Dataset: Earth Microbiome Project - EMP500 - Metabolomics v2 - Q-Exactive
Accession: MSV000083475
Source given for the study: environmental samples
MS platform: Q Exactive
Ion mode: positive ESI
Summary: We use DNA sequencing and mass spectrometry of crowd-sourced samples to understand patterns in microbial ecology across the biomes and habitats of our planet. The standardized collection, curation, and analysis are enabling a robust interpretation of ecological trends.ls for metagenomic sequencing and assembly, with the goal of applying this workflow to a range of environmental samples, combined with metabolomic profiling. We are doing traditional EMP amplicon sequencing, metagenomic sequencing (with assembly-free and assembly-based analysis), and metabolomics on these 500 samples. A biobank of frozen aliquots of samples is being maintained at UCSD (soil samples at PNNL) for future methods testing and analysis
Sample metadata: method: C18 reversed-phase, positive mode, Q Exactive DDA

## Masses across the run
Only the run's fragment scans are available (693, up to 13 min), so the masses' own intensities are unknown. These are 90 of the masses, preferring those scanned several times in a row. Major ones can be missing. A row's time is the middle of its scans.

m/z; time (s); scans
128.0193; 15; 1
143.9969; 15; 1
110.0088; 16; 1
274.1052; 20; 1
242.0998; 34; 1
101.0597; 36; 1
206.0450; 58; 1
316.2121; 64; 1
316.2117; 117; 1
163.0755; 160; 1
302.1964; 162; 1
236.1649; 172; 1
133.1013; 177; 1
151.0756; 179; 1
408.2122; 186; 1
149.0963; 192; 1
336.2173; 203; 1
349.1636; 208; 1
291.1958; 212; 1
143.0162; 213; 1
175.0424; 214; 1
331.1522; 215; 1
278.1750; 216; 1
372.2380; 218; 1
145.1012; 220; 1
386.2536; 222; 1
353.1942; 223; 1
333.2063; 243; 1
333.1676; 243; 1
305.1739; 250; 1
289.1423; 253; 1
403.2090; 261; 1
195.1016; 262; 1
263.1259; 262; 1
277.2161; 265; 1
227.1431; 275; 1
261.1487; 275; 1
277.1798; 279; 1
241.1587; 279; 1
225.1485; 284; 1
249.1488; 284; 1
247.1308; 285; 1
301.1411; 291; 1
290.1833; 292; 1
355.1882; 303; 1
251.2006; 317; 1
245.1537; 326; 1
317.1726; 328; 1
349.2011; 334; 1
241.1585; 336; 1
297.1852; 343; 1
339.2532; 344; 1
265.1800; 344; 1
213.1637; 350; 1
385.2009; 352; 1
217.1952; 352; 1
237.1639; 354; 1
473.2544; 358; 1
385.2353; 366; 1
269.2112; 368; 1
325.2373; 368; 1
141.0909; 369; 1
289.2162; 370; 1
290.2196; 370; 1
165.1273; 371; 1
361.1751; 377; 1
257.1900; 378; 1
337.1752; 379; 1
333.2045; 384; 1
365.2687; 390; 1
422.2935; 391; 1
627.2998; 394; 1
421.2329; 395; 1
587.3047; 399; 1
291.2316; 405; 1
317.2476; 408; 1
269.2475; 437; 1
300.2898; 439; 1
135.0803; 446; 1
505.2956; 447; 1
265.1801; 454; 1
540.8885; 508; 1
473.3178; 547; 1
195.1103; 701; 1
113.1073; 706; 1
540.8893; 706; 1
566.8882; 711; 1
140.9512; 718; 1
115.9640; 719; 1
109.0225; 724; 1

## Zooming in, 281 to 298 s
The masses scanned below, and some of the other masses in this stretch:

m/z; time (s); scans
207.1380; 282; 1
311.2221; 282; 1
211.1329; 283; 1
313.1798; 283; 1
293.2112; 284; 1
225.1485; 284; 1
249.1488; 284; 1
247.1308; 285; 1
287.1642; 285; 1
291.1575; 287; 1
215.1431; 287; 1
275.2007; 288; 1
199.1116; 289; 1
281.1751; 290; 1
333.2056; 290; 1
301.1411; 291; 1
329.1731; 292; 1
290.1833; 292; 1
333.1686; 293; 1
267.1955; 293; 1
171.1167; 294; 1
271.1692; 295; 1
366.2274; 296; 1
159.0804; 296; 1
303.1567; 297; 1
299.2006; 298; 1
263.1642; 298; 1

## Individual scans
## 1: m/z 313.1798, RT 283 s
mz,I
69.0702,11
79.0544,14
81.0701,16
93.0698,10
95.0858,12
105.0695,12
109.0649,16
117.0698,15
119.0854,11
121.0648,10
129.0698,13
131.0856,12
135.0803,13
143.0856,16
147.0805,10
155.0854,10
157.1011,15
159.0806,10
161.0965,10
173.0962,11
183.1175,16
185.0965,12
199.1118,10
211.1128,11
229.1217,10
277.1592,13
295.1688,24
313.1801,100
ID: The ion is C20H25O3+.
Assigned peaks: m/z 313.1801 C20H25O3+ (precursor); m/z 295.1688 C20H23O2+; m/z 277.1592 C20H21O+; m/z 229.1217 C15H17O2+; m/z 211.1128 C15H15O+; m/z 199.1118 C14H15O+; m/z 185.0965 C13H13O+; m/z 183.1175 C14H15+; m/z 173.0962 C12H13O+; m/z 161.0965 C11H13O+; m/z 159.0806 C11H11O+; m/z 157.1011 C12H13+; m/z 155.0854 C12H11+; m/z 147.0805 C10H11O+; m/z 143.0856 C11H11+; m/z 135.0803 C9H11O+; m/z 129.0698 C10H9+; m/z 121.0648 C8H9O+; m/z 119.0854 C9H11+; m/z 117.0698 C9H9+; m/z 109.0649 C7H9O+; m/z 105.0695 C8H9+; m/z 95.0858 C7H11+; m/z 93.0698 C7H9+; m/z 81.0701 C6H9+; m/z 79.0544 C6H7+; m/z 69.0702 C5H9+

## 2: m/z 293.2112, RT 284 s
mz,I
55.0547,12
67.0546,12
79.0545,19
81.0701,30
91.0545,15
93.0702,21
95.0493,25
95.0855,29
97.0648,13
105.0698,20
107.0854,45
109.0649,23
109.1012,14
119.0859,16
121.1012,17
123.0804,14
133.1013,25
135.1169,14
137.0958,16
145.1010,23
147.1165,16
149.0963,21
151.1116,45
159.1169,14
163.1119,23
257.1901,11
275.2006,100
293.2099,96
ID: The ion is C18H29O3+. Class: Fatty Acyls.
Assigned peaks: m/z 293.2099 C18H29O3+ (precursor); m/z 275.2006 C18H27O2+; m/z 257.1901 C18H25O+; m/z 163.1119 C11H15O+; m/z 159.1169 C12H15+; m/z 151.1116 C10H15O+; m/z 149.0963 C10H13O+; m/z 147.1165 C11H15+; m/z 137.0958 C9H13O+; m/z 135.1169 C10H15+; m/z 123.0804 C8H11O+; m/z 119.0859 C9H11+; m/z 109.1012 C8H13+; m/z 109.0649 C7H9O+; m/z 107.0854 C8H11+; m/z 105.0698 C8H9+; m/z 97.0648 C6H9O+; m/z 95.0855 C7H11+; m/z 95.0493 C6H7O+; m/z 93.0702 C7H9+; m/z 91.0545 C7H7+; m/z 81.0701 C6H9+; m/z 79.0545 C6H7+; m/z 67.0546 C5H7+; m/z 55.0547 C4H7+

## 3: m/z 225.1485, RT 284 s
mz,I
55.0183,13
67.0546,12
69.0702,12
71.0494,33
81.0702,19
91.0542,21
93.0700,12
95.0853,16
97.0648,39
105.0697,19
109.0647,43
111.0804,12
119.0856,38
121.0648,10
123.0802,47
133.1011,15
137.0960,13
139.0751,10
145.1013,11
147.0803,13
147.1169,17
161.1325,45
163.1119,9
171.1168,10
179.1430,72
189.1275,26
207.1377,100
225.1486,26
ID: Ion C13H21O3+, likely [M+H]+ of C13H20O3; structure open.
Assigned peaks: m/z 225.1486 C13H21O3+ (precursor); m/z 207.1377 C13H19O2+; m/z 189.1275 C13H17O+; m/z 179.1430 C12H19O+; m/z 171.1168 C13H15+; m/z 163.1119 C11H15O+; m/z 161.1325 C12H17+; m/z 147.1169 C11H15+; m/z 147.0803 C10H11O+; m/z 139.0751 C8H11O2+; m/z 137.0960 C9H13O+; m/z 123.0802 C8H11O+; m/z 121.0648 C8H9O+; m/z 119.0856 C9H11+; m/z 111.0804 C7H11O+; m/z 109.0647 C7H9O+; m/z 105.0697 C8H9+; m/z 97.0648 C6H9O+; m/z 95.0853 C7H11+; m/z 93.0700 C7H9+; m/z 91.0542 C7H7+; m/z 81.0702 C6H9+; m/z 71.0494 C4H7O+; m/z 69.0702 C5H9+; m/z 67.0546 C5H7+; m/z 55.0183 C3H3O+

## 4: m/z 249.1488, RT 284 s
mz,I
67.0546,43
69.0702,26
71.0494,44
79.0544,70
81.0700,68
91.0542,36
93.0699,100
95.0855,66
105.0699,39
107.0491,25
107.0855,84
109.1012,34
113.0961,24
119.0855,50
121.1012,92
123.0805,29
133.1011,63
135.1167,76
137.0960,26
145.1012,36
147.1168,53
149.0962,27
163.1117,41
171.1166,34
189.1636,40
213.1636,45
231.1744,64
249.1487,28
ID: The ion is C15H21O3+.
Assigned peaks: m/z 249.1487 C15H21O3+ (precursor); m/z 171.1166 C13H15+; m/z 163.1117 C11H15O+; m/z 149.0962 C10H13O+; m/z 147.1168 C11H15+; m/z 137.0960 C9H13O+; m/z 135.1167 C10H15+; m/z 123.0805 C8H11O+; m/z 119.0855 C9H11+; m/z 113.0961 C7H13O+; m/z 109.1012 C8H13+; m/z 107.0855 C8H11+; m/z 107.0491 C7H7O+; m/z 105.0699 C8H9+; m/z 95.0855 C7H11+; m/z 93.0699 C7H9+; m/z 91.0542 C7H7+; m/z 81.0700 C6H9+; m/z 79.0544 C6H7+; m/z 71.0494 C4H7O+; m/z 69.0702 C5H9+; m/z 67.0546 C5H7+

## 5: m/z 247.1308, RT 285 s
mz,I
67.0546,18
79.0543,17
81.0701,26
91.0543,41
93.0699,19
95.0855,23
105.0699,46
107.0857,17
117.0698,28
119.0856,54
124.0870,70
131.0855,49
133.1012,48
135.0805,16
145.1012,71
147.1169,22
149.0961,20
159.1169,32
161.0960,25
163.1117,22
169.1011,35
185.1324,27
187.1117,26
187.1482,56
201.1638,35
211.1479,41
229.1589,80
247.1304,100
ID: Comes out with scan 3, and together they fit one molecule, C13H20O3, as [M+H]+ there and [M+Na]+ here. That would make the ion C13H20NaO3+.
Assigned peaks: m/z 247.1304 C13H20NaO3+ (precursor); m/z 187.1117 C13H15O+; m/z 169.1011 C13H13+; m/z 163.1117 C11H15O+; m/z 161.0960 C11H13O+; m/z 159.1169 C12H15+; m/z 149.0961 C10H13O+; m/z 147.1169 C11H15+; m/z 135.0805 C9H11O+; m/z 119.0856 C9H11+; m/z 117.0698 C9H9+; m/z 107.0857 C8H11+; m/z 105.0699 C8H9+; m/z 95.0855 C7H11+; m/z 93.0699 C7H9+; m/z 91.0543 C7H7+; m/z 81.0701 C6H9+; m/z 79.0543 C6H7+; m/z 67.0546 C5H7+

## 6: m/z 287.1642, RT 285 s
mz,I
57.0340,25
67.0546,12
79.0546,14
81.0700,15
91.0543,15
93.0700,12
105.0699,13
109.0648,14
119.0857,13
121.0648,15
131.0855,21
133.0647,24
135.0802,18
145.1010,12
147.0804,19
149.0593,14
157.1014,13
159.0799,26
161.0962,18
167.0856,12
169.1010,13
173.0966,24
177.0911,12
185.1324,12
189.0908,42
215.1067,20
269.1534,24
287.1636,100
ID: The ion is C18H23O3+.
Assigned peaks: m/z 287.1636 C18H23O3+ (precursor); m/z 269.1534 C18H21O2+; m/z 215.1067 C14H15O2+; m/z 189.0908 C12H13O2+; m/z 185.1324 C14H17+; m/z 177.0911 C11H13O2+; m/z 173.0966 C12H13O+; m/z 169.1010 C13H13+; m/z 167.0856 C13H11+; m/z 161.0962 C11H13O+; m/z 159.0799 C11H11O+; m/z 157.1014 C12H13+; m/z 149.0593 C9H9O2+; m/z 147.0804 C10H11O+; m/z 135.0802 C9H11O+; m/z 133.0647 C9H9O+; m/z 121.0648 C8H9O+; m/z 119.0857 C9H11+; m/z 109.0648 C7H9O+; m/z 105.0699 C8H9+; m/z 93.0700 C7H9+; m/z 91.0543 C7H7+; m/z 81.0700 C6H9+; m/z 79.0546 C6H7+; m/z 67.0546 C5H7+; m/z 57.0340 C3H5O+

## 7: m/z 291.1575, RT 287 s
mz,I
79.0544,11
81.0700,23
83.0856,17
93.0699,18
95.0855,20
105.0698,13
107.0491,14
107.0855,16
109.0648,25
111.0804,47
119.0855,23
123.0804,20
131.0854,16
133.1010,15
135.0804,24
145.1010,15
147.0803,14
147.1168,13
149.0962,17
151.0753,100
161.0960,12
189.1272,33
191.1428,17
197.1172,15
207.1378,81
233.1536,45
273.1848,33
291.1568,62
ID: Low-mass fragments fit 151.0753 C9H11O2+, 149.0962 C10H13O+, 147.1168 C11H15+, 135.0804 C9H11O+, 123.0804 C8H11O+, 119.0855 C9H11+, 111.0804 C7H11O+, 109.0648 C7H9O+, 107.0855 C8H11+, 107.0491 C7H7O+, 105.0698 C8H9+, 95.0855 C7H11+, 93.0699 C7H9+, 83.0856 C6H11+, 81.0700 C6H9+, 79.0544 C6H7+.

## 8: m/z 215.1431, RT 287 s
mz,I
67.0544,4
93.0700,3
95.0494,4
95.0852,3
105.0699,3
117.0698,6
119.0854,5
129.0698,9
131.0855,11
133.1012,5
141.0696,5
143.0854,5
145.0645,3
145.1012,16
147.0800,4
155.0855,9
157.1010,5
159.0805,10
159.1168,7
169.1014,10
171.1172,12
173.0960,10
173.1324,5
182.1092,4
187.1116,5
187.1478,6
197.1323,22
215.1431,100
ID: The ion is C15H19O+.
Assigned peaks: m/z 215.1431 C15H19O+ (precursor); m/z 197.1323 C15H17+; m/z 187.1478 C14H19+; m/z 187.1116 C13H15O+; m/z 182.1092 C14H14+•; m/z 173.1324 C13H17+; m/z 173.0960 C12H13O+; m/z 171.1172 C13H15+; m/z 169.1014 C13H13+; m/z 159.1168 C12H15+; m/z 159.0805 C11H11O+; m/z 157.1010 C12H13+; m/z 155.0855 C12H11+; m/z 147.0800 C10H11O+; m/z 145.0645 C10H9O+; m/z 143.0854 C11H11+; m/z 141.0696 C11H9+; m/z 129.0698 C10H9+; m/z 119.0854 C9H11+; m/z 117.0698 C9H9+; m/z 105.0699 C8H9+; m/z 95.0852 C7H11+; m/z 95.0494 C6H7O+; m/z 93.0700 C7H9+; m/z 67.0544 C5H7+

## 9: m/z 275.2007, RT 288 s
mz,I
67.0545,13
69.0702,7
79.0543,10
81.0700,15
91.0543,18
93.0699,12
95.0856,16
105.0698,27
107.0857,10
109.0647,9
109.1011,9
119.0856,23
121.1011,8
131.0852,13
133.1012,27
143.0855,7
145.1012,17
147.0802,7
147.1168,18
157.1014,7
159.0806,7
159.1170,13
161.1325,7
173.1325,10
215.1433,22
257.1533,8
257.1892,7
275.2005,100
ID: The ion is C18H27O2+. Class: Fatty Acyls.
Assigned peaks: m/z 275.2005 C18H27O2+ (precursor); m/z 257.1892 C18H25O+; m/z 215.1433 C15H19O+; m/z 173.1325 C13H17+; m/z 161.1325 C12H17+; m/z 159.1170 C12H15+; m/z 159.0806 C11H11O+; m/z 157.1014 C12H13+; m/z 147.1168 C11H15+; m/z 147.0802 C10H11O+; m/z 143.0855 C11H11+; m/z 119.0856 C9H11+; m/z 109.1011 C8H13+; m/z 109.0647 C7H9O+; m/z 107.0857 C8H11+; m/z 105.0698 C8H9+; m/z 95.0856 C7H11+; m/z 93.0699 C7H9+; m/z 91.0543 C7H7+; m/z 81.0700 C6H9+; m/z 79.0543 C6H7+; m/z 69.0702 C5H9+; m/z 67.0545 C5H7+

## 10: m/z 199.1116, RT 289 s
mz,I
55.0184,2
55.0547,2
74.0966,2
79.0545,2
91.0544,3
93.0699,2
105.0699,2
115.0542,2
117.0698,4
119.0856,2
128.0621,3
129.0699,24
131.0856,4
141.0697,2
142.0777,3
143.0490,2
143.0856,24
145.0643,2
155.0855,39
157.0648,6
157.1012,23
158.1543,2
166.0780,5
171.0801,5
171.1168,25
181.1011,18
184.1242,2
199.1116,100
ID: The ion is C14H15O+.
Assigned peaks: m/z 199.1116 C14H15O+ (precursor); m/z 181.1011 C14H13+; m/z 171.1168 C13H15+; m/z 171.0801 C12H11O+; m/z 166.0780 C13H10+•; m/z 157.1012 C12H13+; m/z 157.0648 C11H9O+; m/z 155.0855 C12H11+; m/z 145.0643 C10H9O+; m/z 143.0856 C11H11+; m/z 143.0490 C10H7O+; m/z 141.0697 C11H9+; m/z 129.0699 C10H9+; m/z 119.0856 C9H11+; m/z 117.0698 C9H9+; m/z 115.0542 C9H7+; m/z 105.0699 C8H9+; m/z 93.0699 C7H9+; m/z 91.0544 C7H7+; m/z 79.0545 C6H7+; m/z 55.0547 C4H7+; m/z 55.0184 C3H3O+

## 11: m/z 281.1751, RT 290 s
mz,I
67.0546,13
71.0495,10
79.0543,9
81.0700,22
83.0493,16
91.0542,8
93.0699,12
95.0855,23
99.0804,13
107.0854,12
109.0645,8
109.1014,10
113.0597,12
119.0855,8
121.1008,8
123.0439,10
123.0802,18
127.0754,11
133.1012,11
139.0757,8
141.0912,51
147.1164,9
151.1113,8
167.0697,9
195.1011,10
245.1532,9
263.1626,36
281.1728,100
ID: The ion at 141.0912 would be the monomer if this is a proton-bound dimer. Mass differences fit 2 H2O to 245.1532. Low-mass fragments fit 151.1113 C10H15O+, 147.1164 C11H15+, 141.0912 C8H13O2+, 139.0757 C8H11O2+, 127.0754 C7H11O2+, 123.0802 C8H11O+, 123.0439 C7H7O2+, 119.0855 C9H11+, 113.0597 C6H9O2+, 109.1014 C8H13+, 109.0645 C7H9O+, 107.0854 C8H11+, 99.0804 C6H11O+, 95.0855 C7H11+, 93.0699 C7H9+, 91.0542 C7H7+, 83.0493 C5H7O+, 81.0700 C6H9+, 79.0543 C6H7+, 71.0495 C4H7O+, 67.0546 C5H7+. Commonly read as 91.0542 (benzyl or tropylium), though other structures fit.

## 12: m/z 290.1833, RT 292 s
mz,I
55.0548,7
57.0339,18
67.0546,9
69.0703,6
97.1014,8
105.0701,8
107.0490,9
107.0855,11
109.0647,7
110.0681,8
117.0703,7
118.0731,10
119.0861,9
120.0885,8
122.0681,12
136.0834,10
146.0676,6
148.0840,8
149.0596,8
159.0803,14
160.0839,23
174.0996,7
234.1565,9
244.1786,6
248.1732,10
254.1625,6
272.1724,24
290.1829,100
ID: The ion is C18H25O3+. What was isolated is the M+1 isotope of that ion.

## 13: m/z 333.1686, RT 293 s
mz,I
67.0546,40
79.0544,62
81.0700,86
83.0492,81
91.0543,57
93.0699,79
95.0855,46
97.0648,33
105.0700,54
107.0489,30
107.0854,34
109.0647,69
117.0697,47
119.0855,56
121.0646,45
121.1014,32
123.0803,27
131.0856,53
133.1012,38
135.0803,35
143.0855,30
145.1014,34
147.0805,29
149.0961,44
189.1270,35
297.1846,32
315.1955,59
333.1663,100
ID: Ion formula probably C17H26NaO5+. Another ion of the same compound would help confirm this.
Assigned peaks: m/z 333.1663 C17H26NaO5+ (precursor); m/z 189.1270 C13H17O+; m/z 149.0961 C10H13O+; m/z 147.0805 C10H11O+; m/z 143.0855 C11H11+; m/z 135.0803 C9H11O+; m/z 123.0803 C8H11O+; m/z 121.0646 C8H9O+; m/z 119.0855 C9H11+; m/z 117.0697 C9H9+; m/z 109.0647 C7H9O+; m/z 107.0854 C8H11+; m/z 107.0489 C7H7O+; m/z 105.0700 C8H9+; m/z 97.0648 C6H9O+; m/z 95.0855 C7H11+; m/z 93.0699 C7H9+; m/z 91.0543 C7H7+; m/z 83.0492 C5H7O+; m/z 81.0700 C6H9+; m/z 79.0544 C6H7+; m/z 67.0546 C5H7+

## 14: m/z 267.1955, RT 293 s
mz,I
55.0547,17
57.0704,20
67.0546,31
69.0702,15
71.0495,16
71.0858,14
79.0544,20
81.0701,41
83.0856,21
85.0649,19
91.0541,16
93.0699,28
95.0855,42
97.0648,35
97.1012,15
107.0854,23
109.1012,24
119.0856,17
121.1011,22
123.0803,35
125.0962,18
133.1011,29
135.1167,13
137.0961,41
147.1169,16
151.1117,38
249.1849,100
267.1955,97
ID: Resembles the [M+H-2H2O]+ spectrum of FA 18:2;O3 (m/z 293.2111); the precursor differs by -C2H2. Ion formula C16H27O3+. The link is tentative.
Assigned peaks: m/z 267.1955 C16H27O3+ (precursor); m/z 249.1849 C16H25O2+; m/z 151.1117 C10H15O+; m/z 147.1169 C11H15+; m/z 137.0961 C9H13O+; m/z 135.1167 C10H15+; m/z 125.0962 C8H13O+; m/z 123.0803 C8H11O+; m/z 119.0856 C9H11+; m/z 109.1012 C8H13+; m/z 107.0854 C8H11+; m/z 97.1012 C7H13+; m/z 97.0648 C6H9O+; m/z 95.0855 C7H11+; m/z 93.0699 C7H9+; m/z 91.0541 C7H7+; m/z 83.0856 C6H11+; m/z 81.0701 C6H9+; m/z 79.0544 C6H7+; m/z 71.0858 C5H11+; m/z 71.0495 C4H7O+; m/z 69.0702 C5H9+; m/z 67.0546 C5H7+; m/z 57.0704 C4H9+; m/z 55.0547 C4H7+

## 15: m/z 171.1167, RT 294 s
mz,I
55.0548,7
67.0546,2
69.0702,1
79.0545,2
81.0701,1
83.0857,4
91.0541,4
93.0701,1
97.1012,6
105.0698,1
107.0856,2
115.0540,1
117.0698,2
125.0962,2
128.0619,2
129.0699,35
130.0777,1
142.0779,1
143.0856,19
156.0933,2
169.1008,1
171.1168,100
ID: The ion is C13H15+.
Assigned peaks: m/z 171.1168 C13H15+ (precursor); m/z 143.0856 C11H11+; m/z 129.0699 C10H9+; m/z 117.0698 C9H9+; m/z 115.0540 C9H7+; m/z 107.0856 C8H11+; m/z 105.0698 C8H9+; m/z 91.0541 C7H7+; m/z 83.0857 C6H11+; m/z 79.0545 C6H7+; m/z 67.0546 C5H7+; m/z 55.0548 C4H7+

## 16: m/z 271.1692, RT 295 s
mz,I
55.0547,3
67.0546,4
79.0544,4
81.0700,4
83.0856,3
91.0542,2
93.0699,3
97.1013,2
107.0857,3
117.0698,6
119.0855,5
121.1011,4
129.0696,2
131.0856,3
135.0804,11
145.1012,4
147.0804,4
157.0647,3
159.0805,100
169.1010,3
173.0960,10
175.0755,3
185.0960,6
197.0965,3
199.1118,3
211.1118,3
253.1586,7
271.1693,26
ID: The ion is C18H23O2+.
Assigned peaks: m/z 271.1693 C18H23O2+ (precursor); m/z 253.1586 C18H21O+; m/z 185.0960 C13H13O+; m/z 173.0960 C12H13O+; m/z 159.0805 C11H11O+; m/z 135.0804 C9H11O+; m/z 119.0855 C9H11+; m/z 117.0698 C9H9+; m/z 81.0700 C6H9+

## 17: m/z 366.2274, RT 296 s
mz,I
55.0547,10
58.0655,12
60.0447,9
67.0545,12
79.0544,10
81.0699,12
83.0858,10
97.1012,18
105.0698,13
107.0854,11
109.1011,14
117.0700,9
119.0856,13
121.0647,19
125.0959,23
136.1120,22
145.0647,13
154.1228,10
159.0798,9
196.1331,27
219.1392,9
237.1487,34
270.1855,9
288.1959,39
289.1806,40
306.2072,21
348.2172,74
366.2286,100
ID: The ion is C20H32NO5+.
Assigned peaks: m/z 366.2286 C20H32NO5+ (precursor); m/z 348.2172 C20H30NO4+; m/z 306.2072 C18H28NO3+; m/z 289.1806 C18H25O3+; m/z 288.1959 C18H26NO2+; m/z 270.1855 C18H24NO+; m/z 237.1487 C14H21O3+; m/z 196.1331 C11H18NO2+; m/z 159.0798 C11H11O+; m/z 154.1228 C9H16NO+; m/z 145.0647 C10H9O+; m/z 136.1120 C9H14N+; m/z 125.0959 C8H13O+; m/z 121.0647 C8H9O+; m/z 119.0856 C9H11+; m/z 117.0700 C9H9+; m/z 109.1011 C8H13+; m/z 107.0854 C8H11+; m/z 105.0698 C8H9+; m/z 97.1012 C7H13+; m/z 83.0858 C6H11+; m/z 81.0699 C6H9+; m/z 79.0544 C6H7+; m/z 67.0545 C5H7+; m/z 60.0447 C2H6NO+; m/z 58.0655 C3H8N+; m/z 55.0547 C4H7+

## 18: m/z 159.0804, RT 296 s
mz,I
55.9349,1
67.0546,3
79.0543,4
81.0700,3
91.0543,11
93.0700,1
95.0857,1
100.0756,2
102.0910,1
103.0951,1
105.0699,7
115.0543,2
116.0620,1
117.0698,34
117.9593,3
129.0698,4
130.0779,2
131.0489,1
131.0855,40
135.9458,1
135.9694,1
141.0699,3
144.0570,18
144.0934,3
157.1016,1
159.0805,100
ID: The ion is C11H11O+.
Assigned peaks: m/z 159.0805 C11H11O+ (precursor); m/z 144.0570 C10H8O+•; m/z 141.0699 C11H9+; m/z 129.0698 C10H9+; m/z 117.0698 C9H9+; m/z 115.0543 C9H7+; m/z 105.0699 C8H9+; m/z 91.0543 C7H7+; m/z 79.0543 C6H7+; m/z 67.0546 C5H7+

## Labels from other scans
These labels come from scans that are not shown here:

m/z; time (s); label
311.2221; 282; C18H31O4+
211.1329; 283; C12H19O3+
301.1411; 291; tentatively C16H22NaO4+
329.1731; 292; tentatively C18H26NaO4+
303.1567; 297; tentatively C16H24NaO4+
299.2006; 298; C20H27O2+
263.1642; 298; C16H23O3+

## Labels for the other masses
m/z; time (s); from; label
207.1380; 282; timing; probably [M+H-H2O]+ of the molecule that gives 225.1485 (C13H20O3)
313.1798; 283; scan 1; C20H25O3+
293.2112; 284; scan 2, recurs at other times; C18H29O3+ (perhaps background, or a peak's tail)
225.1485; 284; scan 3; probably C13H20O3 [M+H]+
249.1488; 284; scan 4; C15H21O3+
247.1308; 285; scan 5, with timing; probably [M+Na]+ of the molecule that gives 225.1485 (C13H20O3)
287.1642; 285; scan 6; C18H23O3+
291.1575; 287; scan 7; not assigned
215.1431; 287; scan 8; C15H19O+
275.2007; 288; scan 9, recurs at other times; C18H27O2+ (perhaps background, or a peak's tail)
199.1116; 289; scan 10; C14H15O+
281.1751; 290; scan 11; not assigned
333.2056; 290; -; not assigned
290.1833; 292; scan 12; perhaps an isotope peak of C18H25O3+
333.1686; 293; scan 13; tentatively C17H26NaO5+
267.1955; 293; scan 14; C16H27O3+
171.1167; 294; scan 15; C13H15+
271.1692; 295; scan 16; C18H23O2+
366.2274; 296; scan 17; C20H32NO5+
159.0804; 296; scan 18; C11H11O+

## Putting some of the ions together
- At 284 s, 3 masses probably come from one molecule, C13H20O3: 225.1485 [M+H]+, 247.1308 [M+Na]+ and 207.1380 [M+H-H2O]+.